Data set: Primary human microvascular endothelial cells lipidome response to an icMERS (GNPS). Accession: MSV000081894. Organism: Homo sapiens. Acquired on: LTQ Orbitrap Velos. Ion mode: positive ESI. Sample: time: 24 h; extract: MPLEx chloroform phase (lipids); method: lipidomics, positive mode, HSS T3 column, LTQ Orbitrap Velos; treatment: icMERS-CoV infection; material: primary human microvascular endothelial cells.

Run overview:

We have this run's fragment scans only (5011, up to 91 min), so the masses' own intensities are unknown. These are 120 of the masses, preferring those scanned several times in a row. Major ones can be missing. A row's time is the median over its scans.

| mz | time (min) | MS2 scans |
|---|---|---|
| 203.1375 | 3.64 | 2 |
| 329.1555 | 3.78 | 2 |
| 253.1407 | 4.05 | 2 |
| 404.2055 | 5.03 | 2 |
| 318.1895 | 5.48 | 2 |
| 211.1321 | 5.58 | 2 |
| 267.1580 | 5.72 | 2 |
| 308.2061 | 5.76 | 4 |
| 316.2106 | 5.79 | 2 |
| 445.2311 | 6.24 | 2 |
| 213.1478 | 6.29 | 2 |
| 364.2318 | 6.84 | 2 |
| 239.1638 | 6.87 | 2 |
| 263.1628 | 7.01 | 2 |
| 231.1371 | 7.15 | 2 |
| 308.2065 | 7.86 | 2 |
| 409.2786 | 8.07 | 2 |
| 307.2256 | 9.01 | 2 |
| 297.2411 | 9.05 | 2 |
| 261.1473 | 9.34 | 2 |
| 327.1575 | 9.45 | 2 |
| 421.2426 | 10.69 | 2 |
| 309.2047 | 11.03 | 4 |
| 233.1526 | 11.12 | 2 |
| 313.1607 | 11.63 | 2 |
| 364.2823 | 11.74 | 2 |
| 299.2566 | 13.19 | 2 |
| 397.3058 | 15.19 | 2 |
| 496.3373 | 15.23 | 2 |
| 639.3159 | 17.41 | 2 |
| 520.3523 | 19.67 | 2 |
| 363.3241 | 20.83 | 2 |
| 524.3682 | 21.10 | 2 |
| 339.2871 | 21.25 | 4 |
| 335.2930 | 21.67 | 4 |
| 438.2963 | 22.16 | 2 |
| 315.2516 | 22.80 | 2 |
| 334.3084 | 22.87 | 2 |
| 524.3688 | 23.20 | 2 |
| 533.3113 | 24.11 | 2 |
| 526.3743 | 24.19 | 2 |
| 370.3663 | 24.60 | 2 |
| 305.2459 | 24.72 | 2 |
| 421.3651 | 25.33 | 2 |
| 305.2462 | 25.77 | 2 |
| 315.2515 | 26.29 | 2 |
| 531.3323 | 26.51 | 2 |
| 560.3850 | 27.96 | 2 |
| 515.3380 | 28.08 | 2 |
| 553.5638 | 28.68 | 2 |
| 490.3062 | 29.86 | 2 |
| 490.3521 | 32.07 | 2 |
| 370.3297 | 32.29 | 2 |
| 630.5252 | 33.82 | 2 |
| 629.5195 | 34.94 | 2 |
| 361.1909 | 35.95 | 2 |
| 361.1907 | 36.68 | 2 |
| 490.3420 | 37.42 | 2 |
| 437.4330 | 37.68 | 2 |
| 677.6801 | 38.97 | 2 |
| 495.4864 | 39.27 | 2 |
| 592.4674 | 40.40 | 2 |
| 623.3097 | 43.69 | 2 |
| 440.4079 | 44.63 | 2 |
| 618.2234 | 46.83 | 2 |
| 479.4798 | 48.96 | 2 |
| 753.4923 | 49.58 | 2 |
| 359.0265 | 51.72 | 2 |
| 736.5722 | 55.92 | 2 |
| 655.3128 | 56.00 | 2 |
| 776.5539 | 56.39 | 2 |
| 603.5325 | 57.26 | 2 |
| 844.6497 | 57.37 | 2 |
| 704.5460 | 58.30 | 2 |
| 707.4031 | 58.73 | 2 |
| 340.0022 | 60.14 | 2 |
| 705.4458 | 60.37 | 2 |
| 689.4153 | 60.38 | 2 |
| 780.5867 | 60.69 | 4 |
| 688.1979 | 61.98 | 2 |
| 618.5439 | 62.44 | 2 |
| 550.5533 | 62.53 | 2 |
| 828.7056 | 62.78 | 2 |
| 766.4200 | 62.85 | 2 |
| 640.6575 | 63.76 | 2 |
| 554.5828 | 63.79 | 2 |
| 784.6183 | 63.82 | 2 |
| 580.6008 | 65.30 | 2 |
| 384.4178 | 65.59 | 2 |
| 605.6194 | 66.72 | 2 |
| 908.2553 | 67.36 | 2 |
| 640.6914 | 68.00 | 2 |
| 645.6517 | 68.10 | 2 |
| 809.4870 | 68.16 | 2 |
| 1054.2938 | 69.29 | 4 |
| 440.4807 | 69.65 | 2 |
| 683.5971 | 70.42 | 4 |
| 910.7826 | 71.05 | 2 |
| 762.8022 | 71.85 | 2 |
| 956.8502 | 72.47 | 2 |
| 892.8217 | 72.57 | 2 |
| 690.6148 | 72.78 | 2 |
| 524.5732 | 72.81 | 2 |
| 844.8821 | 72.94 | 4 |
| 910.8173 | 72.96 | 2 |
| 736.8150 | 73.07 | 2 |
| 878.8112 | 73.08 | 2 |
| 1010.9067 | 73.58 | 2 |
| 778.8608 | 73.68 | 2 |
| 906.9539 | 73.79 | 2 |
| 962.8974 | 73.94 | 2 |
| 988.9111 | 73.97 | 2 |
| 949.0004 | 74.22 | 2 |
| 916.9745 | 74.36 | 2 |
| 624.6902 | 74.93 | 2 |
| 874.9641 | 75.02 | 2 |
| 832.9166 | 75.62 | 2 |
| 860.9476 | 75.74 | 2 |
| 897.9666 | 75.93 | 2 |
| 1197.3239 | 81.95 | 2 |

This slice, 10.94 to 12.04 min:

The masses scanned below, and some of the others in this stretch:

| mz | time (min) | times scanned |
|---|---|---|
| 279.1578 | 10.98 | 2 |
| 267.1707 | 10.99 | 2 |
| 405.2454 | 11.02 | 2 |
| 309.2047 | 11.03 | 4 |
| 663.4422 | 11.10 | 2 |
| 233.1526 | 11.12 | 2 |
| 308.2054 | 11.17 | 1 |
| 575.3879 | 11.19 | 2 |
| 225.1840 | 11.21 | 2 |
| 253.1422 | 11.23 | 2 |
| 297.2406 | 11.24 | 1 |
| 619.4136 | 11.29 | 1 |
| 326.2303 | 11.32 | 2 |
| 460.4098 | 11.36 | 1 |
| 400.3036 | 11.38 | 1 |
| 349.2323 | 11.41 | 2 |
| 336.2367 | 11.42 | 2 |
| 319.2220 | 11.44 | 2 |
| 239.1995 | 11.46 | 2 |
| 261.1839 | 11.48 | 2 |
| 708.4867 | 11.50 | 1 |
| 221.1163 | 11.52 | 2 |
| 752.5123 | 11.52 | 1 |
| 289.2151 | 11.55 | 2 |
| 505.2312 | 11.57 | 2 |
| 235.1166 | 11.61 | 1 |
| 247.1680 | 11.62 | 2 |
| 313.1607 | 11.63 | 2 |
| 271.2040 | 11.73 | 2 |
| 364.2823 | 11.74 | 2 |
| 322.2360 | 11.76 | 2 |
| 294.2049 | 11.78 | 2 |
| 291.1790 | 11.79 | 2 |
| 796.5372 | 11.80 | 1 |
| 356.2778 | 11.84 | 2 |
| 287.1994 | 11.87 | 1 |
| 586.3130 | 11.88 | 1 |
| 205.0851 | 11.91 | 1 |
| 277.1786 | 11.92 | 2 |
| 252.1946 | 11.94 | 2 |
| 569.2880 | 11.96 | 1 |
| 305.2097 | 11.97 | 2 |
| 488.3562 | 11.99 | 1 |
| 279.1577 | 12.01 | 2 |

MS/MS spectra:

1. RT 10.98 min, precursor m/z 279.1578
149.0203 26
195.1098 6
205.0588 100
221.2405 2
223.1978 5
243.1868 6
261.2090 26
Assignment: Ion formula C16H23O4+; adduct and structure open. This scan alone may not settle the call. Some main peaks are unassigned, so the spectrum may be mixed.

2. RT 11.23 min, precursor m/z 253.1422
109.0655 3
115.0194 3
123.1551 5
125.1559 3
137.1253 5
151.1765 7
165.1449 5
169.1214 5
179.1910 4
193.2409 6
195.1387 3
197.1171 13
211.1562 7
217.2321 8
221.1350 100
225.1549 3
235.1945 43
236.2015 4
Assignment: Ion formula C14H21O4+; adduct and structure open. This scan alone may not settle the call. Some main peaks are unassigned, so the spectrum may be mixed.

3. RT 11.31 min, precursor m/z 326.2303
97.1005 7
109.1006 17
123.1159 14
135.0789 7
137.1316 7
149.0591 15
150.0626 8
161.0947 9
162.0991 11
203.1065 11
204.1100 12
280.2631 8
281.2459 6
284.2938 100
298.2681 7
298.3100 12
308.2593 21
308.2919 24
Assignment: Fragments with one fitting formula: 137.1316 C10H17+, 123.1159 C9H15+, 109.1006 C8H13+, 97.1005 C7H13+. Formula: undetermined. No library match.

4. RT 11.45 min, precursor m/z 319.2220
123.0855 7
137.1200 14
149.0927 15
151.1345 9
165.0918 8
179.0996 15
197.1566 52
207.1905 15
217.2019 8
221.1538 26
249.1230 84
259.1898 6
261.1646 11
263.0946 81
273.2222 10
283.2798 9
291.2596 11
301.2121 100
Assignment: Ion formula probably C18H32NaO3+. This scan alone may not settle the call. Some main peaks are unassigned, so the spectrum may be mixed.

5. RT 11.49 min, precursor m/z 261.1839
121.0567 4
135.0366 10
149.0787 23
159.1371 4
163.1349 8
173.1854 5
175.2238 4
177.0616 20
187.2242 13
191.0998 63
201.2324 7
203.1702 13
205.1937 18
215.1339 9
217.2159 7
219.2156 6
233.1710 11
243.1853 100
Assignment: Ion formula C17H25O2+; adduct and structure open. This scan alone may not settle the call. Some main peaks are unassigned, so the spectrum may be mixed.

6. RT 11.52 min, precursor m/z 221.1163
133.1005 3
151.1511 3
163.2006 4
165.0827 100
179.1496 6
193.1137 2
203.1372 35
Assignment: Ion formula C13H17O3+; adduct and structure open. This scan alone may not settle the call. Some main peaks are unassigned, so the spectrum may be mixed.

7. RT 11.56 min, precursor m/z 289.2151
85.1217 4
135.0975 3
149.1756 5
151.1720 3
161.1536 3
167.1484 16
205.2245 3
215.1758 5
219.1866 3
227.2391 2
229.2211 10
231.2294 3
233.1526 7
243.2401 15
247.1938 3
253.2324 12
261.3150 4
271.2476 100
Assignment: Ion formula C19H29O2+; adduct and structure open. This scan alone may not settle the call. Some main peaks are unassigned, so the spectrum may be mixed.

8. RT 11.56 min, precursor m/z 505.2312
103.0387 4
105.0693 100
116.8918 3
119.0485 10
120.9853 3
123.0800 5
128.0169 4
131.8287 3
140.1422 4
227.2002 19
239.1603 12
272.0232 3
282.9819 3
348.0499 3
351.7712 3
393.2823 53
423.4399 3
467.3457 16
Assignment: Fragments with one fitting formula: 123.0800 C8H11O+, 105.0693 C8H9+. Formula: undetermined. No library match.

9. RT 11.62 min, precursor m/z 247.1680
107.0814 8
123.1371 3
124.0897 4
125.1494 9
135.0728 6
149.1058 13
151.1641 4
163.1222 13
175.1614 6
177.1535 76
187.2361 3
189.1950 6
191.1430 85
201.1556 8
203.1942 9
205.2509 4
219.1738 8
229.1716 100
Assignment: Ion formula C16H23O2+; adduct and structure open. This scan alone may not settle the call. Some main peaks are unassigned, so the spectrum may be mixed.

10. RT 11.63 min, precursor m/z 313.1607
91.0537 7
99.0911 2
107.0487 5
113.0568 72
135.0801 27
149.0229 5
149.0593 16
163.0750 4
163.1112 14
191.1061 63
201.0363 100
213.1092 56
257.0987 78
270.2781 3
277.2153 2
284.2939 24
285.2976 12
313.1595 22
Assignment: Likely formula C14H26O6 ([M+Na]+, ion C14H26NaO6+). (p = 0.71).
Peaks: 313.1595 precursor; 257.0987 C10H18NaO6+ (C4H8 lost); 213.1092 C9H18NaO4+ (C5H8O2 lost); 201.0363 C6H10NaO6+ (C8H16 lost); 191.1061 C12H15O2+; 163.1112 C11H15O+; 149.0593 C9H9O2+; 135.0801 C9H11O+; 113.0568 C4H10NaO2+; 107.0487 C7H7O+; 91.0537 C7H7+
Ranked candidates for C14H26O6 [M+Na]+: CC(C)(C)OC(=O)OCCCCOC(=O)OC(C)(C)C (in silico): 0.14; not listed: 0.86

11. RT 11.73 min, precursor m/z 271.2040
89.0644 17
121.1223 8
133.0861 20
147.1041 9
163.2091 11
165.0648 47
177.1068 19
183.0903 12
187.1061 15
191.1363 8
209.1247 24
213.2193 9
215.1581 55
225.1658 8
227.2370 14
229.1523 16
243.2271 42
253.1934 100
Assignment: Ion formula probably C19H27O+. Some main peaks are unassigned, so the spectrum may be mixed.

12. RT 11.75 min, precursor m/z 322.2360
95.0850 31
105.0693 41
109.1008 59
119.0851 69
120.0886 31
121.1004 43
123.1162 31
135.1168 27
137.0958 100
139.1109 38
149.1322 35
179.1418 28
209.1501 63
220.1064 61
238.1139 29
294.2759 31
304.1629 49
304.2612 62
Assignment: Ion formula C19H32NO3+; adduct and structure open. (p = 0.99).
Peaks: 179.1418 C12H19O+ (C7H13NO2 lost); 149.1322 C11H17+ (C8H15NO3 lost); 139.1109 C9H15O+ (C10H17NO2 lost); 137.0958 C9H13O+ (C10H19NO2 lost); 135.1168 C10H15+ (C9H17NO3 lost); 123.1162 C9H15+ (C10H17NO3 lost); 121.1004 C9H13+; 119.0851 C9H11+; 109.1008 C8H13+; 105.0693 C8H9+; 95.0850 C7H11+

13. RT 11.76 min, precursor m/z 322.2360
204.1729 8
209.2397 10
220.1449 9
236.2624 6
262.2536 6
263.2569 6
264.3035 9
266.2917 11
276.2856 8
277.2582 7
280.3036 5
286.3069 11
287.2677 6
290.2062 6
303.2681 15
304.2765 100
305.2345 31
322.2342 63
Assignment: Ion formula probably C19H32NO3+.

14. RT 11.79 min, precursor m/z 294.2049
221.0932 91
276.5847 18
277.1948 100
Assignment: Ion formula probably C17H28NO3+. Some main peaks are unassigned, so the spectrum may be mixed.

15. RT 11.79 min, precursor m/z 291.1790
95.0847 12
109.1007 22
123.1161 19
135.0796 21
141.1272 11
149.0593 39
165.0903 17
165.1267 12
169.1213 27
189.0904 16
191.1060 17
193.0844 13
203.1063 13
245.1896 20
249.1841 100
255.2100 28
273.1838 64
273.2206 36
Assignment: Ion formula probably C14H27O6+. The call may need more than this one scan.

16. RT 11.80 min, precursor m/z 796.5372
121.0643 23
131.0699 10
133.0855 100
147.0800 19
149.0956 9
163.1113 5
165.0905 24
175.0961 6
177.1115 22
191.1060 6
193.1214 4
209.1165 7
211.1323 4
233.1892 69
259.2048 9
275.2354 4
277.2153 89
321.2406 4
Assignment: Likely formula C40H74O14 ([M+NH4]+, ion C40H78NO14+). (p = 0.92).
Peaks: 277.2153 C18H29O2+; 275.2354 C19H31O+; 259.2048 C18H27O+; 233.1892 C16H25O+; 211.1323 C12H19O3+; 209.1165 C12H17O3+; 193.1214 C12H17O2+; 191.1060 C12H15O2+; 177.1115 C8H17O4+; 175.0961 C8H15O4+; 165.0905 C10H13O2+; 163.1113 C11H15O+; 149.0956 C10H13O+; 147.0800 C10H11O+; 133.0855 C6H13O3+; 131.0699 C6H11O3+; 121.0643 C8H9O+
Ranked candidates for C40H74O14 [M+NH4]+: Triton X-100.13, CC(C)(C)CC(C)(C)c1ccc(OCCOCCOCCOCCOCCOCCOCCOCCOCCOCCOCCOCCOCCO)cc1: 0.46; CCCCCCCCc1ccc(OCCOCCOCCOCCOCCOCCOCCOCCOCCOCCOCCOCCOCCO)cc1: 0.13; not listed: 0.41

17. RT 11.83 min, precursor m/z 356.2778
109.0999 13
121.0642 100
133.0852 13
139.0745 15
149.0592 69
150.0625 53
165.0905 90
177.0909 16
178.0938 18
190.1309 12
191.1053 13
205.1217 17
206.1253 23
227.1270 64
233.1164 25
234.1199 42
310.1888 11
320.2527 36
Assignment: Likely formula C20H34O4 ([M+NH4]+, ion C20H38NO4+). (p = 0.79).
Peaks: 227.1270 C12H19O4+ (C8H19N lost); 191.1053 C12H15O2+; 177.0909 C11H13O2+; 165.0905 C10H13O2+; 149.0592 C9H9O2+; 139.0745 C8H11O2+; 121.0642 C8H9O+; 109.0999 C8H13+
Ranked candidates for C20H34O4 [M+NH4]+: CC(C)(C)CC(C)(C)c1ccc(OCCOCCOCCO)cc1: 0.26; 2-[2-(2-octoxyethoxy)ethoxy]ethoxybenzene, CCCCCCCCOCCOCCOCCOc1ccccc1: 0.05; not listed: 0.69

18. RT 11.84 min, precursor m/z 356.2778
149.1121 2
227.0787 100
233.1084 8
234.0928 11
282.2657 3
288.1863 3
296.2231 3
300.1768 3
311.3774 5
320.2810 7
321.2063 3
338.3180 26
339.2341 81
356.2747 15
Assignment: Ion formula probably C20H38NO4+. This scan alone may not settle the call. Some main peaks are unassigned, so the spectrum may be mixed.

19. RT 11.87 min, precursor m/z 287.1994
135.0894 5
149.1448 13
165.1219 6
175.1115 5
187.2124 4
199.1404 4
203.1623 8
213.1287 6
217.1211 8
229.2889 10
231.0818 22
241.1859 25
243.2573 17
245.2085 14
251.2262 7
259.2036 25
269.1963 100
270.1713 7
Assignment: Ion formula probably C19H27O2+. This ion alone may not settle the call. Some main peaks are unassigned, so the spectrum may be mixed.

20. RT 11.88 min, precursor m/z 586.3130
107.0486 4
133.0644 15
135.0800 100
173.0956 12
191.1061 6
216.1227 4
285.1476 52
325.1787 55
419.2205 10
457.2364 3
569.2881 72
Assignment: Ion formula C36H44NO6+; adduct and structure open. (p = 0.98). Class: Benzene and substituted derivatives.
Peaks: 569.2881 C36H41O6+ (NH3 lost); 419.2205 C27H31O4+ (C9H13NO2 lost); 325.1787 C21H25O3+; 285.1476 C18H21O3+; 191.1061 C12H15O2+; 173.0956 C12H13O+; 135.0800 C9H11O+; 133.0644 C9H9O+; 107.0486 C7H7O+

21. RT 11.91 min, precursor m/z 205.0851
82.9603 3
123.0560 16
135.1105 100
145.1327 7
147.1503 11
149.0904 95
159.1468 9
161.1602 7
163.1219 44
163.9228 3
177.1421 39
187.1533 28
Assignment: Ion formula probably C12H13O3+. This scan alone may not settle the call. Some main peaks are unassigned, so the spectrum may be mixed.

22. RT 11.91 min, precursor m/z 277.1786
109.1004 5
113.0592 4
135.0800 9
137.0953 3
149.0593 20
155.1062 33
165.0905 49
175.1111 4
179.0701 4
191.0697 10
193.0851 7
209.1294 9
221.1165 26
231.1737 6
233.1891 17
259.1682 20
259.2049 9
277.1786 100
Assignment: Ion formula C17H25O3+; adduct and structure open. (p = 0.98).
Peaks: 277.1786 precursor; 259.1682 C17H23O2+ (H2O lost); 233.1891 C16H25O+ (CO2 lost); 231.1737 C16H23O+ (CH2O2 lost); 221.1165 C13H17O3+ (C4H8 lost); 193.0851 C11H13O3+ (C6H12 lost); 191.0697 C11H11O3+ (C6H14 lost); 179.0701 C10H11O3+ (C7H14 lost); 175.1111 C12H15O+ (C5H10O2 lost); 165.0905 C10H13O2+ (C7H12O lost); 155.1062 C9H15O2+ (C8H10O lost); 149.0593 C9H9O2+ (C8H16O lost); 137.0953 C9H13O+ (C8H12O2 lost); 135.0800 C9H11O+ (C8H14O2 lost); 113.0592 C6H9O2+ (C11H16O lost); 109.1004 C8H13+ (C9H12O3 lost)

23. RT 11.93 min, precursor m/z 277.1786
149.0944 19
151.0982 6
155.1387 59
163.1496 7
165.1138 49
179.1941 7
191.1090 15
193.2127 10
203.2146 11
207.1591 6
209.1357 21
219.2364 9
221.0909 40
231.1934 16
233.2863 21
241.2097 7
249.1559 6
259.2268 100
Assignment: Ion formula C17H25O3+; adduct and structure open. This scan alone may not settle the call. Some main peaks are unassigned, so the spectrum may be mixed.

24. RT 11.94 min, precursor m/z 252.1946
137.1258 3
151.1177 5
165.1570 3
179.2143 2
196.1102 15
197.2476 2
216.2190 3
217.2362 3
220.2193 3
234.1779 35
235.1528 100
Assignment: Ion formula probably C15H26NO2+. Some main peaks are unassigned, so the spectrum may be mixed.

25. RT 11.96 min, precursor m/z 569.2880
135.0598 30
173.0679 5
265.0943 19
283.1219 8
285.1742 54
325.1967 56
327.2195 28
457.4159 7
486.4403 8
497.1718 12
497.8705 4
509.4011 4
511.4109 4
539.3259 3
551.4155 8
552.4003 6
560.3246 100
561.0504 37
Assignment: Ion formula probably C36H41O6+. This scan alone may not settle the call. Some main peaks are unassigned, so the spectrum may be mixed.

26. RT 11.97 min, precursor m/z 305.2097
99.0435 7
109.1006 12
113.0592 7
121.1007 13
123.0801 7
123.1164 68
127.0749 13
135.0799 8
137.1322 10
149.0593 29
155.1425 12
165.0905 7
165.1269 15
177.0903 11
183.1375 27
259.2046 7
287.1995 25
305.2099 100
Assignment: Ion formula C19H29O3+; adduct and structure open. (p = 0.99).
Peaks: 305.2099 precursor; 287.1995 C19H27O2+ (H2O lost); 259.2046 C18H27O+ (CH2O2 lost); 183.1375 C11H19O2+ (C8H10O lost); 177.0903 C11H13O2+ (C8H16O lost); 165.1269 C11H17O+ (C8H12O2 lost); 165.0905 C10H13O2+ (C9H16O lost); 155.1425 C10H19O+ (C9H10O2 lost); 149.0593 C9H9O2+ (C10H20O lost); 137.1322 C10H17+ (C9H12O3 lost); 135.0799 C9H11O+ (C10H18O2 lost); 127.0749 C7H11O2+ (C12H18O lost); 123.1164 C9H15+ (C10H14O3 lost); 123.0801 C8H11O+ (C11H18O2 lost); 121.1007 C9H13+ (C10H16O3 lost); 113.0592 C6H9O2+ (C13H20O lost); 109.1006 C8H13+ (C11H16O3 lost); 99.0435 C5H7O2+

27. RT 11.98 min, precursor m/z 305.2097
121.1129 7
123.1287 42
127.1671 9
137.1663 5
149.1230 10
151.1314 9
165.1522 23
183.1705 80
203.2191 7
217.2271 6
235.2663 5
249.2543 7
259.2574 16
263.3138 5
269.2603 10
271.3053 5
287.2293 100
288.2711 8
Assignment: Ion formula C19H29O3+; adduct and structure open. This scan alone may not settle the call. Some main peaks are unassigned, so the spectrum may be mixed.

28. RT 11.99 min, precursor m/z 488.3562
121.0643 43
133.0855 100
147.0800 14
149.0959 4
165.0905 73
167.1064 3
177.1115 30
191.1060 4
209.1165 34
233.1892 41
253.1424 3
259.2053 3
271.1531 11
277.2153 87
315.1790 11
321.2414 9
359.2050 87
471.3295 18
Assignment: [M+NH4]+ of C26H46O7, probably CC(C)(C)CC(C)(C)c1ccc(OCCOCCOCCOCCOCCOCCO)cc1. (p = 0.73). Class: Benzene and substituted derivatives.
Peaks: 471.3295 C26H47O7+ (NH3 lost); 359.2050 C18H31O7+ (C8H19N lost); 315.1790 C16H27O6+ (C10H23NO lost); 271.1531 C14H23O5+; 233.1892 C16H25O+; 209.1165 C12H17O3+; 165.0905 C10H13O2+; 147.0800 C10H11O+; 121.0643 C8H9O+
Ranked candidates for C26H46O7 [M+NH4]+: CC(C)(C)CC(C)(C)c1ccc(OCCOCCOCCOCCOCCOCCO)cc1: 0.73; not listed: 0.27

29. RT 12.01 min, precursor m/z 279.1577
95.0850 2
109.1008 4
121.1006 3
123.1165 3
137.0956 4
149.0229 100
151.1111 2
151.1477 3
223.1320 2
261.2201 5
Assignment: Likely formula C16H22O4 ([M+H]+, ion C16H23O4+). (p = 0.96). Class: Benzene and substituted derivatives.
Peaks: 149.0229 C8H5O3+ (C8H18O lost)

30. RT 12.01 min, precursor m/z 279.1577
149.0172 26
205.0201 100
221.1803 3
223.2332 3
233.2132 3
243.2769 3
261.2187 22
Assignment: Ion formula C16H23O4+; adduct and structure open. This scan alone may not settle the call. Some main peaks are unassigned, so the spectrum may be mixed.

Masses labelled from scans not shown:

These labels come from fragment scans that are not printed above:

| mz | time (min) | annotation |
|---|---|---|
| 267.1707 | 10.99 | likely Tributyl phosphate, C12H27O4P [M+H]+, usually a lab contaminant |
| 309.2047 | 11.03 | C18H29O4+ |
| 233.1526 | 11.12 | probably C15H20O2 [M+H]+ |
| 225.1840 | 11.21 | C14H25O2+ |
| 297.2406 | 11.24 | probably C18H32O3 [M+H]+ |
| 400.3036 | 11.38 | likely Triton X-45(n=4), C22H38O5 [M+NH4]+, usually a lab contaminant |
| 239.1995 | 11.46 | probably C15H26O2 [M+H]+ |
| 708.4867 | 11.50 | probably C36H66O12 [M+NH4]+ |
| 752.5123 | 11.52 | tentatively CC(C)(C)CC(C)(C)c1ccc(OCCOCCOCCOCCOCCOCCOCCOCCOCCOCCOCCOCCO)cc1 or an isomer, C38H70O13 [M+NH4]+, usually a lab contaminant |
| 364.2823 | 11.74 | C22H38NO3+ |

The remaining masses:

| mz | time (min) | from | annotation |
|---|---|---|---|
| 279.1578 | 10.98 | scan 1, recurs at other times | probably C16H23O4+ (the spectrum may be mixed) (perhaps background, or a peak's tail) |
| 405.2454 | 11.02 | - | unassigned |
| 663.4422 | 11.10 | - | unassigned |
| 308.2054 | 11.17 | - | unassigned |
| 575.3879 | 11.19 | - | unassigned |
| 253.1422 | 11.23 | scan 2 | probably C14H21O4+ (the spectrum may be mixed) |
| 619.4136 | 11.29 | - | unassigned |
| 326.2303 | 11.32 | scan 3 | unassigned |
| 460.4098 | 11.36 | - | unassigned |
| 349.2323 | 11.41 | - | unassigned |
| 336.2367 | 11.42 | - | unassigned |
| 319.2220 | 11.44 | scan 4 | tentatively C18H32NaO3+ (the spectrum may be mixed) |
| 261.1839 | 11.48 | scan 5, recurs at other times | probably C17H25O2+ (the spectrum may be mixed) (perhaps background, or a peak's tail) |
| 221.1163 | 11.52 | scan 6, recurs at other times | probably C13H17O3+ (the spectrum may be mixed) (perhaps background, or a peak's tail) |
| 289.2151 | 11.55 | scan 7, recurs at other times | probably C19H29O2+ (the spectrum may be mixed) (perhaps background, or a peak's tail) |
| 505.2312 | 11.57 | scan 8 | unassigned |
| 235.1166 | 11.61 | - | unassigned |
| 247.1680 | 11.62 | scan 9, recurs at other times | probably C16H23O2+ (the spectrum may be mixed) (perhaps background, or a peak's tail) |
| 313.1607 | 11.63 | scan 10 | probably C14H26O6 [M+Na]+ |
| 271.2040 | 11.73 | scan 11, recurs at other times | tentatively C19H27O+ (the spectrum may be mixed) (perhaps background, or a peak's tail) |
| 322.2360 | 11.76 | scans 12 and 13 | C19H32NO3+ |
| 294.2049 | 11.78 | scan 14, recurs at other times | tentatively C17H28NO3+ (the spectrum may be mixed) (perhaps background, or a peak's tail) |
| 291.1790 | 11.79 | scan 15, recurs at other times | tentatively C14H27O6+ (perhaps background, or a peak's tail) |
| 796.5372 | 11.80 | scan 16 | probably C40H74O14 [M+NH4]+ |
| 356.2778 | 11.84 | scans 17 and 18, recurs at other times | probably C20H34O4 [M+NH4]+ (perhaps background, or a peak's tail) |
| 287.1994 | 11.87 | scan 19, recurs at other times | tentatively C19H27O2+ (the spectrum may be mixed) (perhaps background, or a peak's tail) |
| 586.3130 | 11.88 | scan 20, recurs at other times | C36H44NO6+ (perhaps background, or a peak's tail) |
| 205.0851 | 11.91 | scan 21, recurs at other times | tentatively C12H13O3+ (the spectrum may be mixed) (perhaps background, or a peak's tail) |
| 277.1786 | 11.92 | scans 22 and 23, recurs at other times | C17H25O3+ (perhaps background, or a peak's tail) |
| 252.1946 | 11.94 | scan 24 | tentatively C15H26NO2+ (the spectrum may be mixed) |
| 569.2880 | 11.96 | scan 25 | tentatively C36H41O6+ (the spectrum may be mixed) |
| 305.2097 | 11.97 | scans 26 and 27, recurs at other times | C19H29O3+ (perhaps background, or a peak's tail) |
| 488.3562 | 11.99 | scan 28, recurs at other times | likely CC(C)(C)CC(C)(C)c1ccc(OCCOCCOCCOCCOCCOCCO)cc1, C26H46O7 [M+NH4]+, usually a lab contaminant (perhaps background, or a peak's tail) |
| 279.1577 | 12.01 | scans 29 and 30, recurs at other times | probably C16H22O4 [M+H]+ (perhaps background, or a peak's tail) |